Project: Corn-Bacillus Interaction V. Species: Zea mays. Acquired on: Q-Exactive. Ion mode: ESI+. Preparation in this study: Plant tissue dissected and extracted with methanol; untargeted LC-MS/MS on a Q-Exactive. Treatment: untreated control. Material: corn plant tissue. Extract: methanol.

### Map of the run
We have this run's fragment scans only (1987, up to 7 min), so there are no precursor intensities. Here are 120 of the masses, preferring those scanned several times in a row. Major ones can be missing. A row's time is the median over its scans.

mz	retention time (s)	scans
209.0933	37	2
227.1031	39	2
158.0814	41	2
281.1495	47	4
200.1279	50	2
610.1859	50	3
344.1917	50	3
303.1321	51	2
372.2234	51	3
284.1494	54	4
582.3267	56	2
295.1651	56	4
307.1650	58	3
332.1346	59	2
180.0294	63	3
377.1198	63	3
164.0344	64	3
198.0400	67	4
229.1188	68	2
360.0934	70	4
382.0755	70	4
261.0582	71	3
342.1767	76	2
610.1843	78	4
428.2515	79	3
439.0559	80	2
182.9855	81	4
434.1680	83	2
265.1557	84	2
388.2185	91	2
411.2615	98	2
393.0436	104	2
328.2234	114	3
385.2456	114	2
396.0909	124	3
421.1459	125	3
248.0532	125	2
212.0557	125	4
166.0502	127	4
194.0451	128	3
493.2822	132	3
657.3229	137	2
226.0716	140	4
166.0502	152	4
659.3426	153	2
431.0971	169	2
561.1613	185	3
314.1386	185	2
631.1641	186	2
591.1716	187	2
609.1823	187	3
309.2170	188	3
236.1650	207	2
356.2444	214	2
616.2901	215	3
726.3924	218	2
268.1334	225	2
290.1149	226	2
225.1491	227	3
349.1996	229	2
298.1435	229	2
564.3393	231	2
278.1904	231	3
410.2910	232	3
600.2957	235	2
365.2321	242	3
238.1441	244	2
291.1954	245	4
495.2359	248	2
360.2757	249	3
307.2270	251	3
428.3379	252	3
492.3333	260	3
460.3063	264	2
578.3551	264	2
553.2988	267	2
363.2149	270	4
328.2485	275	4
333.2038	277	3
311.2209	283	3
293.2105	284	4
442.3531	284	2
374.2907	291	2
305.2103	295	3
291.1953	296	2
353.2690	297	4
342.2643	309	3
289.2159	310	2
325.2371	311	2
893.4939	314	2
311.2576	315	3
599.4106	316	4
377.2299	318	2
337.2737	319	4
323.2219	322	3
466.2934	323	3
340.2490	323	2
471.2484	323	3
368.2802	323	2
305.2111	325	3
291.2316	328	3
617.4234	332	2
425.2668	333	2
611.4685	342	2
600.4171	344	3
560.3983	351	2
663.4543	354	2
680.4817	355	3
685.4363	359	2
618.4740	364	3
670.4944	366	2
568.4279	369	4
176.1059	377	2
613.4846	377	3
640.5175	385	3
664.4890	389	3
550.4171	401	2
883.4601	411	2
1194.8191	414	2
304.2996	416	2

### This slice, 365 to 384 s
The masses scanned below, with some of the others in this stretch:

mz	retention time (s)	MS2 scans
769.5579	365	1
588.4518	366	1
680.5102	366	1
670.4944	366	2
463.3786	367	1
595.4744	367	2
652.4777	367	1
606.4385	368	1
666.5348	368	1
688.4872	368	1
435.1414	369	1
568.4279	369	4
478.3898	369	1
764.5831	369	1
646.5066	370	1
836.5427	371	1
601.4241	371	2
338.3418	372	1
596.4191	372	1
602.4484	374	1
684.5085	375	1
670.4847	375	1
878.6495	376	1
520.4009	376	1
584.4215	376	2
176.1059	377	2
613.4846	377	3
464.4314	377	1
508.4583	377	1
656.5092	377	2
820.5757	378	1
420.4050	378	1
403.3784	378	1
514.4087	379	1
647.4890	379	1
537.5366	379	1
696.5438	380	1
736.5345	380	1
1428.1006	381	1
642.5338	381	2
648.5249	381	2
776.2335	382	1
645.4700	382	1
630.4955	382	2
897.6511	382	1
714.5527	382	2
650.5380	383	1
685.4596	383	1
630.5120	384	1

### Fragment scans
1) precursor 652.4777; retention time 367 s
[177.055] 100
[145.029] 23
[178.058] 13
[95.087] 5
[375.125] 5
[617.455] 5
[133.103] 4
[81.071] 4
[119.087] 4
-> Tentatively COc1cc(C=CC(=O)OCCCCCCCCCCCCCCCCCCCCCCCC(=O)OCC(O)CO)ccc1O or a related isomer (C37H62O8, [M+NH4]+). Estimated probability 0.51.
Fragment ions:
m/z 81.071 C6H9+
m/z 145.029 C9H5O2+
m/z 177.055 C10H9O3+

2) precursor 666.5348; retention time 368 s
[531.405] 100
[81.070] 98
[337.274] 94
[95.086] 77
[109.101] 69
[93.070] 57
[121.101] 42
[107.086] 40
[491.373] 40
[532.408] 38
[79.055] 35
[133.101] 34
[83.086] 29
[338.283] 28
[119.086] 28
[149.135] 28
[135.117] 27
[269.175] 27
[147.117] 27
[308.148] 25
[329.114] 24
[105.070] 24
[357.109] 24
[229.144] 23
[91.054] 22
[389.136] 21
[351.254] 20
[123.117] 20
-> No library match. Formula: undetermined. By mass alone: 147.117 C11H15+, 135.117 C10H15+, 133.101 C10H13+, 123.117 C9H15+, 119.086 C9H11+, 109.101 C8H13+, 107.086 C8H11+, 105.070 C8H9+, 95.086 C7H11+, 93.070 C7H9+, 91.054 C7H7+, 83.086 C6H11+, 81.070 C6H9+, 79.055 C6H7+.

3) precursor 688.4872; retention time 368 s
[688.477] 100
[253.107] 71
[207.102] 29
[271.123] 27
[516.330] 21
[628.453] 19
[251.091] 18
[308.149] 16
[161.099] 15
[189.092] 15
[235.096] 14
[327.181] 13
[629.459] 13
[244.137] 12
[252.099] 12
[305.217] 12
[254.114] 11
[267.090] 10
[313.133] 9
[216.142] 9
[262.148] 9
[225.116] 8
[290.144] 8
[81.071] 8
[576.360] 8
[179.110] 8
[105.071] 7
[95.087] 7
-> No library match. Formula: undetermined. By mass alone: 81.071 C6H9+.

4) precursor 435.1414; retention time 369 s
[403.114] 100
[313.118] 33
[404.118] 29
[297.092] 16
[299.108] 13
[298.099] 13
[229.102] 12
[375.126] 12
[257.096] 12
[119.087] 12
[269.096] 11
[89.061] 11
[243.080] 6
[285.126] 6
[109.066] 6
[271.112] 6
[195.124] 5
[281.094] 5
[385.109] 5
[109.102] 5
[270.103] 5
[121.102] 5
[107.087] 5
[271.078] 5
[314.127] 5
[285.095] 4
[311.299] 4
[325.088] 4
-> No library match. Formula: undetermined. Precursor loses CH4O to 403.114. By mass alone: 109.066 C7H9O+, 89.061 C4H9O2+.

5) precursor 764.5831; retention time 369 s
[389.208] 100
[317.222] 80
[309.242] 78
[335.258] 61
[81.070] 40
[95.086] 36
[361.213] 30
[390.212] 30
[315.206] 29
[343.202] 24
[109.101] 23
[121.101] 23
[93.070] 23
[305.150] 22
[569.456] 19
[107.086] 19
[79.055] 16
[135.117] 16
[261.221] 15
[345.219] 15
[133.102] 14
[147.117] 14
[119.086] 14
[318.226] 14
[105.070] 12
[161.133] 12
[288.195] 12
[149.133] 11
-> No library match. Formula: undetermined. By mass alone: 161.133 C12H17+, 149.133 C11H17+, 147.117 C11H15+, 135.117 C10H15+, 133.102 C10H13+, 119.086 C9H11+, 109.101 C8H13+, 107.086 C8H11+, 105.070 C8H9+, 95.086 C7H11+, 93.070 C7H9+, 81.070 C6H9+, 79.055 C6H7+.

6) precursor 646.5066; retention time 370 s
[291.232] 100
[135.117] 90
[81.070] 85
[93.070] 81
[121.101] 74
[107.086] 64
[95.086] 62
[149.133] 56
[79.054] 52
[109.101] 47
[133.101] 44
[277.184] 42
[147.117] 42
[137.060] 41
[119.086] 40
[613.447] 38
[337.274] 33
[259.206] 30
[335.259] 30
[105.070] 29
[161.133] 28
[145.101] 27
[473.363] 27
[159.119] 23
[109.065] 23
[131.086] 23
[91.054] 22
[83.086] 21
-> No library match. Ranked ion formulas (unconfirmed): C39H68NO6+, score 0.36. By mass alone: 161.133 C12H17+, 149.133 C11H17+, 147.117 C11H15+, 145.101 C11H13+, 135.117 C10H15+, 133.101 C10H13+, 131.086 C10H11+, 119.086 C9H11+, 109.101 C8H13+, 107.086 C8H11+, 105.070 C8H9+, 95.086 C7H11+, 93.070 C7H9+, 91.054 C7H7+, 83.086 C6H11+, 81.070 C6H9+, 79.054 C6H7+.

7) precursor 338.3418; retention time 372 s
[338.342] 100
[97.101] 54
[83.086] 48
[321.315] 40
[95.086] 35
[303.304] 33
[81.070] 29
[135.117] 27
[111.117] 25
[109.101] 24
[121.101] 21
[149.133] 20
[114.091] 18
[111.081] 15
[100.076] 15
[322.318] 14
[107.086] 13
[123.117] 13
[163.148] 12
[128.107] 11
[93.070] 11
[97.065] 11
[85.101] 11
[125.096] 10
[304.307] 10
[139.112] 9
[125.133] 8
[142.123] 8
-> C22H44NO+; most likely C22H43NO as [M+H]+. No structure assigned. Estimated probability 0.98.
Fragment ions:
m/z 81.070 C6H9+
m/z 83.086 C6H11+
m/z 85.101 C6H13+
m/z 93.070 C7H9+
m/z 95.086 C7H11+
m/z 97.065 C6H9O+
m/z 97.101 C7H13+
m/z 100.076 C5H10NO+
m/z 107.086 C8H11+
m/z 109.101 C8H13+
m/z 111.081 C7H11O+
m/z 111.117 C8H15+
m/z 114.091 C6H12NO+
m/z 123.117 C9H15+
m/z 125.096 C8H13O+
m/z 125.133 C9H17+
m/z 128.107 C7H14NO+
m/z 135.117 C10H15+
m/z 139.112 C9H15O+
m/z 142.123 C8H16NO+
m/z 149.133 C11H17+
m/z 163.148 C12H19+
m/z 303.304 C22H39+ loss of H2O + NH3
m/z 321.315 C22H41O+ loss of NH3
m/z 338.342 precursor

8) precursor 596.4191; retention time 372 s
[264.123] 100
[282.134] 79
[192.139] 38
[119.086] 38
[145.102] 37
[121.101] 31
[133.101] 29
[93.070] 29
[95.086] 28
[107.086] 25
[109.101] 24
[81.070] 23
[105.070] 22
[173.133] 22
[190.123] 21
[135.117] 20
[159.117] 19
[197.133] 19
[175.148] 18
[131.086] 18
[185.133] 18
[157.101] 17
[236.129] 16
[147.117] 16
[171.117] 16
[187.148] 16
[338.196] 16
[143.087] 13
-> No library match. Ranked ion formulas (unconfirmed): C33H58NO8+, score 0.19. By mass alone: 173.133 C13H17+, 171.117 C13H15+, 159.117 C12H15+, 157.101 C12H13+, 147.117 C11H15+, 145.102 C11H13+, 143.087 C11H11+, 135.117 C10H15+, 133.101 C10H13+, 131.086 C10H11+, 119.086 C9H11+, 109.101 C8H13+, 107.086 C8H11+, 105.070 C8H9+, 95.086 C7H11+, 93.070 C7H9+, 81.070 C6H9+.

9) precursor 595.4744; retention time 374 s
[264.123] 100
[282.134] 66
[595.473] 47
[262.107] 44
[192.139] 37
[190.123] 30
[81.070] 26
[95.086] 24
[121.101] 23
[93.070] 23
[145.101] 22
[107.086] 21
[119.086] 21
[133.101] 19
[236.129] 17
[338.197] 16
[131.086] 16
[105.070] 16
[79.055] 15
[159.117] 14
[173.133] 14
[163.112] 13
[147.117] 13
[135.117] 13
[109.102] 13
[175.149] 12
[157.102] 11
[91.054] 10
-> Ion formula probably C39H63O4+. This ion alone may not settle the call. Estimated probability 0.53.
Fragment ions:
m/z 79.055 C6H7+
m/z 81.070 C6H9+
m/z 91.054 C7H7+
m/z 93.070 C7H9+
m/z 95.086 C7H11+
m/z 105.070 C8H9+
m/z 107.086 C8H11+
m/z 109.102 C8H13+
m/z 119.086 C9H11+
m/z 131.086 C10H11+
m/z 133.101 C10H13+
m/z 135.117 C10H15+
m/z 145.101 C11H13+
m/z 147.117 C11H15+
m/z 157.102 C12H13+
m/z 159.117 C12H15+
m/z 163.112 C11H15O+
m/z 173.133 C13H17+
m/z 175.149 C13H19+
m/z 595.473 precursor

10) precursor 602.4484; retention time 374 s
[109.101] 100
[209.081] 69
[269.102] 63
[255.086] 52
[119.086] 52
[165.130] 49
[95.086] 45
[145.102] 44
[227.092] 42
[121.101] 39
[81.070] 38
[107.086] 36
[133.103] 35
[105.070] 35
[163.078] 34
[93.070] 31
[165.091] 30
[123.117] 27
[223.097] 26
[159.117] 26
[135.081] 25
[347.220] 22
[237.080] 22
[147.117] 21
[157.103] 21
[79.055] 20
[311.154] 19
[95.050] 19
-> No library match. Formula: undetermined. By mass alone: 159.117 C12H15+, 147.117 C11H15+, 145.102 C11H13+, 135.081 C9H11O+, 123.117 C9H15+, 119.086 C9H11+, 109.101 C8H13+, 107.086 C8H11+, 105.070 C8H9+, 95.086 C7H11+, 95.050 C6H7O+, 93.070 C7H9+, 81.070 C6H9+, 79.055 C6H7+.

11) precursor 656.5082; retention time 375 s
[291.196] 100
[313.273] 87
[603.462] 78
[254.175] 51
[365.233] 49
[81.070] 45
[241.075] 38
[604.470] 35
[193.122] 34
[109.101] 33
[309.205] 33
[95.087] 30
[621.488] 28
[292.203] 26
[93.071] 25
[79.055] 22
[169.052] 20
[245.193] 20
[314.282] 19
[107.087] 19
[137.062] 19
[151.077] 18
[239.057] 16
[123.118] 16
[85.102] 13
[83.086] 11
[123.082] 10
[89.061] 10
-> Ion formula probably C37H70NO8+. Estimated probability 0.65.
Fragment ions:
m/z 79.055 C6H7+
m/z 81.070 C6H9+
m/z 83.086 C6H11+
m/z 85.102 C6H13+
m/z 93.071 C7H9+
m/z 95.087 C7H11+
m/z 109.101 C8H13+
m/z 123.082 C8H11O+
m/z 123.118 C9H15+
m/z 169.052 C11H7NO+•
m/z 193.122 C12H17O2+
m/z 254.175 C14H24NO3+
m/z 291.196 C18H27O3+
m/z 292.203 C18H28O3+•
m/z 309.205 C18H29O4+
m/z 313.273 C19H37O3+
m/z 603.462 C37H63O6+ loss of 2 H2O + NH3
m/z 604.470 C37H64O6+•

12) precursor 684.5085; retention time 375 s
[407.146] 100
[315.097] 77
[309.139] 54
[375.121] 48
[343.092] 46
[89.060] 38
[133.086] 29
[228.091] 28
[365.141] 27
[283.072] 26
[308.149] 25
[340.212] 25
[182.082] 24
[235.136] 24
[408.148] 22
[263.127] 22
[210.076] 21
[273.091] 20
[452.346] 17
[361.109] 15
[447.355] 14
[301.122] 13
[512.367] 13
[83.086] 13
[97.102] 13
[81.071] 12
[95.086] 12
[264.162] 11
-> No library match. Formula: undetermined. By mass alone: 97.102 C7H13+, 95.086 C7H11+, 89.060 C4H9O2+, 83.086 C6H11+, 81.071 C6H9+.

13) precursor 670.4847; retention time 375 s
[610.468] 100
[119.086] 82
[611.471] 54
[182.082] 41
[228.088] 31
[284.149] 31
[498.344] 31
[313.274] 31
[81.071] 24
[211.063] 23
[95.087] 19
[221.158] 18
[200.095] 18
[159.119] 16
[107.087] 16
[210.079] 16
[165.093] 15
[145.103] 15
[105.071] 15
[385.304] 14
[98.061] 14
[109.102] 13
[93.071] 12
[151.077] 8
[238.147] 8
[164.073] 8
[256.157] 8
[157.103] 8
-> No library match. Formula: undetermined. By mass alone: 119.086 C9H11+, 109.102 C8H13+, 98.061 C5H8NO+, 93.071 C7H9+, 81.071 C6H9+.

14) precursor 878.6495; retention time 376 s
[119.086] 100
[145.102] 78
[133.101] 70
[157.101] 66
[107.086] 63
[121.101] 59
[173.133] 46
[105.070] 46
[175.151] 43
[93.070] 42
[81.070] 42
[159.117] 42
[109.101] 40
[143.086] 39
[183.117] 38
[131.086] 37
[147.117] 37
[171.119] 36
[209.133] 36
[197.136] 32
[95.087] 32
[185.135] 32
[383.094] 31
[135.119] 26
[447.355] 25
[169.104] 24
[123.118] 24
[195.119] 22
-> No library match. Formula: undetermined. By mass alone: 173.133 C13H17+, 159.117 C12H15+, 157.101 C12H13+, 147.117 C11H15+, 145.102 C11H13+, 143.086 C11H11+, 133.101 C10H13+, 131.086 C10H11+, 119.086 C9H11+, 109.101 C8H13+, 107.086 C8H11+, 105.070 C8H9+, 95.087 C7H11+, 93.070 C7H9+, 81.070 C6H9+.

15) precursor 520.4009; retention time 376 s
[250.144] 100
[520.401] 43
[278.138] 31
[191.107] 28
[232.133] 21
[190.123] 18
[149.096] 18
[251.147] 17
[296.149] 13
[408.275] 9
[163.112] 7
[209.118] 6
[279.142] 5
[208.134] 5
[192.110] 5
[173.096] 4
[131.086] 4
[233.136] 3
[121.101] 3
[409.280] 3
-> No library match. Ranked ion formulas (unconfirmed): C31H54NO5+, score 0.75. If C31H54NO5+: fragment formulas: 408.275 C23H38NO5+, 296.149 C15H22NO5+, 278.138 C15H20NO4+, 250.144 C14H20NO3+, 232.133 C14H18NO2+, 209.118 C12H17O3+, 208.134 C12H18NO2+, 191.107 C12H15O2+, 190.123 C12H16NO+, 163.112 C11H15O+, 149.096 C10H13O+.

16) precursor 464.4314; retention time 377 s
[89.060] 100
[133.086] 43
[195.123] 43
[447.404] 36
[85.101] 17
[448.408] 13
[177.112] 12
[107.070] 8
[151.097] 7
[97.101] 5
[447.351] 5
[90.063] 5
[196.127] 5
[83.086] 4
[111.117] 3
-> Tentatively 2-[2-[2-(2-octadecoxyethoxy)ethoxy]ethoxy]ethanol, CCCCCCCCCCCCCCCCCCOCCOCCOCCOCCO or a related isomer (C26H54O5, [M+NH4]+). Estimated probability 0.69. Class: Organooxygen compounds.
Fragment ions:
m/z 85.101 C6H13+
m/z 97.101 C7H13+
m/z 107.070 C4H11O3+
m/z 151.097 C6H15O4+
m/z 195.123 C8H19O5+
m/z 447.404 C26H55O5+ loss of NH3

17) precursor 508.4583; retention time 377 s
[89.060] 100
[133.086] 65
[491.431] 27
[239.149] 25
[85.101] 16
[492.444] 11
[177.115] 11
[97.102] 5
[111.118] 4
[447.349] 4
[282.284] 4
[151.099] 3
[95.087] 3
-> Tentatively 2-[2-[2-[2-(2-octadecoxyethoxy)ethoxy]ethoxy]ethoxy]ethanol, CCCCCCCCCCCCCCCCCCOCCOCCOCCOCCOCCO or a related isomer (C28H58O6, [M+NH4]+). Estimated probability 0.59.
Fragment ions:
m/z 85.101 C6H13+
m/z 97.102 C7H13+
m/z 111.118 C8H15+
m/z 239.149 C10H23O6+
m/z 491.431 C28H59O6+ loss of NH3

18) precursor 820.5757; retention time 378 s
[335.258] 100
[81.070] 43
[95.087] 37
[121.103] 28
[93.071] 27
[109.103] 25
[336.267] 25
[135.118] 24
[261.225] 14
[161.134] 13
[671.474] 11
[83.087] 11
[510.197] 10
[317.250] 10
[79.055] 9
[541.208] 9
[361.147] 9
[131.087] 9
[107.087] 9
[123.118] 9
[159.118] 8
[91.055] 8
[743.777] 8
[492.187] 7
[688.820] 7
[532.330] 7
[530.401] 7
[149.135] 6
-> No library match. Formula: undetermined. By mass alone: 123.118 C9H15+, 91.055 C7H7+, 81.070 C6H9+, 79.055 C6H7+.

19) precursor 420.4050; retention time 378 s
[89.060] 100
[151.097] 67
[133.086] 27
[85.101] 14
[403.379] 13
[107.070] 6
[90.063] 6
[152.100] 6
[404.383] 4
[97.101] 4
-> Tentatively 2-[2-(2-octadecoxyethoxy)ethoxy]ethanol, CCCCCCCCCCCCCCCCCCOCCOCCOCCO or a related isomer (C24H50O4, [M+NH4]+). Estimated probability 0.66. Class: Organooxygen compounds.
Fragment ions:
m/z 85.101 C6H13+
m/z 107.070 C4H11O3+
m/z 151.097 C6H15O4+
m/z 403.379 C24H51O4+ loss of NH3

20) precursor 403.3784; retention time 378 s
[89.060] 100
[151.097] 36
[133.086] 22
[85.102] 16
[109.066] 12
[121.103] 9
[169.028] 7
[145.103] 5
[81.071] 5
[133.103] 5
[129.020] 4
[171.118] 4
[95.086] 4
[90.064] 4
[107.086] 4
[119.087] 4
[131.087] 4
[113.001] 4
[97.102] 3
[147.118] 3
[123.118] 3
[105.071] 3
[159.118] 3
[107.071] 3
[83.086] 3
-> Comes out with scan 19, and together they fit one molecule, C24H50O4, as [M+NH4]+ there and [M+H]+ here. Tentatively 2-[2-(2-octadecoxyethoxy)ethoxy]ethanol, CCCCCCCCCCCCCCCCCCOCCOCCOCCO or a related isomer (C24H50O4, [M+H]+). Estimated probability 0.55.
Fragment ions:
m/z 81.071 C6H9+
m/z 85.102 C6H13+
m/z 95.086 C7H11+
m/z 151.097 C6H15O4+

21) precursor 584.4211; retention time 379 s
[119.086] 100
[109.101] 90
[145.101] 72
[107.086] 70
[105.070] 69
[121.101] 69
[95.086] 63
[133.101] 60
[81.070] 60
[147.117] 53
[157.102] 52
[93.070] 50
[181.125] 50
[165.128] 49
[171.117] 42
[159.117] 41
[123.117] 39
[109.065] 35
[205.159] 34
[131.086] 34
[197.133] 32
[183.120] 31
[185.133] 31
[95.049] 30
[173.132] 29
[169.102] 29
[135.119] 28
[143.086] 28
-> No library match. Formula: undetermined. By mass alone: 173.132 C13H17+, 171.117 C13H15+, 169.102 C13H13+, 165.128 C11H17O+, 159.117 C12H15+, 157.102 C12H13+, 147.117 C11H15+, 145.101 C11H13+, 143.086 C11H11+, 133.101 C10H13+, 131.086 C10H11+, 123.117 C9H15+, 119.086 C9H11+, 109.101 C8H13+, 107.086 C8H11+, 105.070 C8H9+, 95.086 C7H11+, 93.070 C7H9+, 81.070 C6H9+.

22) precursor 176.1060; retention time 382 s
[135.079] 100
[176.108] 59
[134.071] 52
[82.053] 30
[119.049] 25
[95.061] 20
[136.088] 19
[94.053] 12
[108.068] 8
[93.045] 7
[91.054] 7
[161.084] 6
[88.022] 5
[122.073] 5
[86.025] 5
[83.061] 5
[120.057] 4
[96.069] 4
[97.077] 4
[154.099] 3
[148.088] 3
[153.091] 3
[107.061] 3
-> Ion formula probably C11H14NO+. This scan alone may not settle the call.

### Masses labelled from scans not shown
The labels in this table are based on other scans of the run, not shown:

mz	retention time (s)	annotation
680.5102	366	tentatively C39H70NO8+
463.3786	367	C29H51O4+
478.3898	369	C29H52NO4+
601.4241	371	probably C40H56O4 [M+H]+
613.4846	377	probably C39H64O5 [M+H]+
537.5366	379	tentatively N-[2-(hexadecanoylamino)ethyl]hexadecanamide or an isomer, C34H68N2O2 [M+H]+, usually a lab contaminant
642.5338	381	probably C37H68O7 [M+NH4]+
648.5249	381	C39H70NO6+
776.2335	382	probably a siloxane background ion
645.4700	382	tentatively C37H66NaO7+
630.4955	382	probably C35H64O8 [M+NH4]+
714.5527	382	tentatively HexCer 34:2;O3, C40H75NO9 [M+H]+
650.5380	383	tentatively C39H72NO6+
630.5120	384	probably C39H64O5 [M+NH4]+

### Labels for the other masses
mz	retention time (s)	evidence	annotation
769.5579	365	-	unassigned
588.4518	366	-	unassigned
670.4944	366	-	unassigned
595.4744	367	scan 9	tentatively C39H63O4+
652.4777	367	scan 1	tentatively COc1cc(C=CC(=O)OCCCCCCCCCCCCCCCCCCCCCCCC(=O)OCC(O)CO)ccc1O or an isomer, C37H62O8 [M+NH4]+
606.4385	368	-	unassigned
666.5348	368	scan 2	unassigned
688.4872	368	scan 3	unassigned
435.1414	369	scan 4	unassigned
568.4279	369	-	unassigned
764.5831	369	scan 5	unassigned
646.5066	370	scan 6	unassigned
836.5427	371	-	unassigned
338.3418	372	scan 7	probably C22H43NO [M+H]+
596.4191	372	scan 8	unassigned
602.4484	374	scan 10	unassigned
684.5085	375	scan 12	unassigned
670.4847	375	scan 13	unassigned
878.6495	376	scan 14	unassigned
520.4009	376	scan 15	unassigned
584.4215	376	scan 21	unassigned
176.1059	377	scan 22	tentatively C11H14NO+
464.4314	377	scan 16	tentatively 2-[2-[2-(2-octadecoxyethoxy)ethoxy]ethoxy]ethanol or an isomer, C26H54O5 [M+NH4]+, usually a lab contaminant
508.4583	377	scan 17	tentatively 2-[2-[2-[2-(2-octadecoxyethoxy)ethoxy]ethoxy]ethoxy]ethanol or an isomer, C28H58O6 [M+NH4]+, usually a lab contaminant
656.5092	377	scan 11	tentatively C37H70NO8+
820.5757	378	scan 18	unassigned
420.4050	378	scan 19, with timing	probably [M+NH4]+ of the molecule that gives 403.3784 (tentatively 2-[2-(2-octadecoxyethoxy)ethoxy]ethanol or an isomer), usually a lab contaminant
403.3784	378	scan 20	tentatively 2-[2-(2-octadecoxyethoxy)ethoxy]ethanol or an isomer, C24H50O4 [M+H]+, usually a lab contaminant
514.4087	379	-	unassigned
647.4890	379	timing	probably [M+Na]+ of the molecule that gives 642.5338 (C37H68O7)
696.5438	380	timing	probably [M+H-H2O]+ of the molecule that gives 714.5527 (tentatively HexCer 34:2;O3)
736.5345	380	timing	probably [M+Na]+ of the molecule that gives 714.5527 (tentatively HexCer 34:2;O3)
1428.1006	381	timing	probably [2M+H]+ of the molecule that gives 714.5527 (tentatively HexCer 34:2;O3)
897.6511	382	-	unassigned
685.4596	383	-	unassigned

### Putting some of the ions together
- At 378 s, 2 masses probably come from one molecule, tentatively 2-[2-(2-octadecoxyethoxy)ethoxy]ethanol or an isomer (C24H50O4), usually a lab contaminant: 403.3784 [M+H]+ and 420.4050 [M+NH4]+.
- At 381 s, 2 masses probably come from one molecule, C37H68O7: 642.5338 [M+NH4]+ and 647.4890 [M+Na]+.
- At 382 s, 4 masses probably come from one molecule, tentatively HexCer 34:2;O3 (C40H75NO9): 714.5527 [M+H]+, 736.5345 [M+Na]+, 696.5438 [M+H-H2O]+ and 1428.1006 [2M+H]+.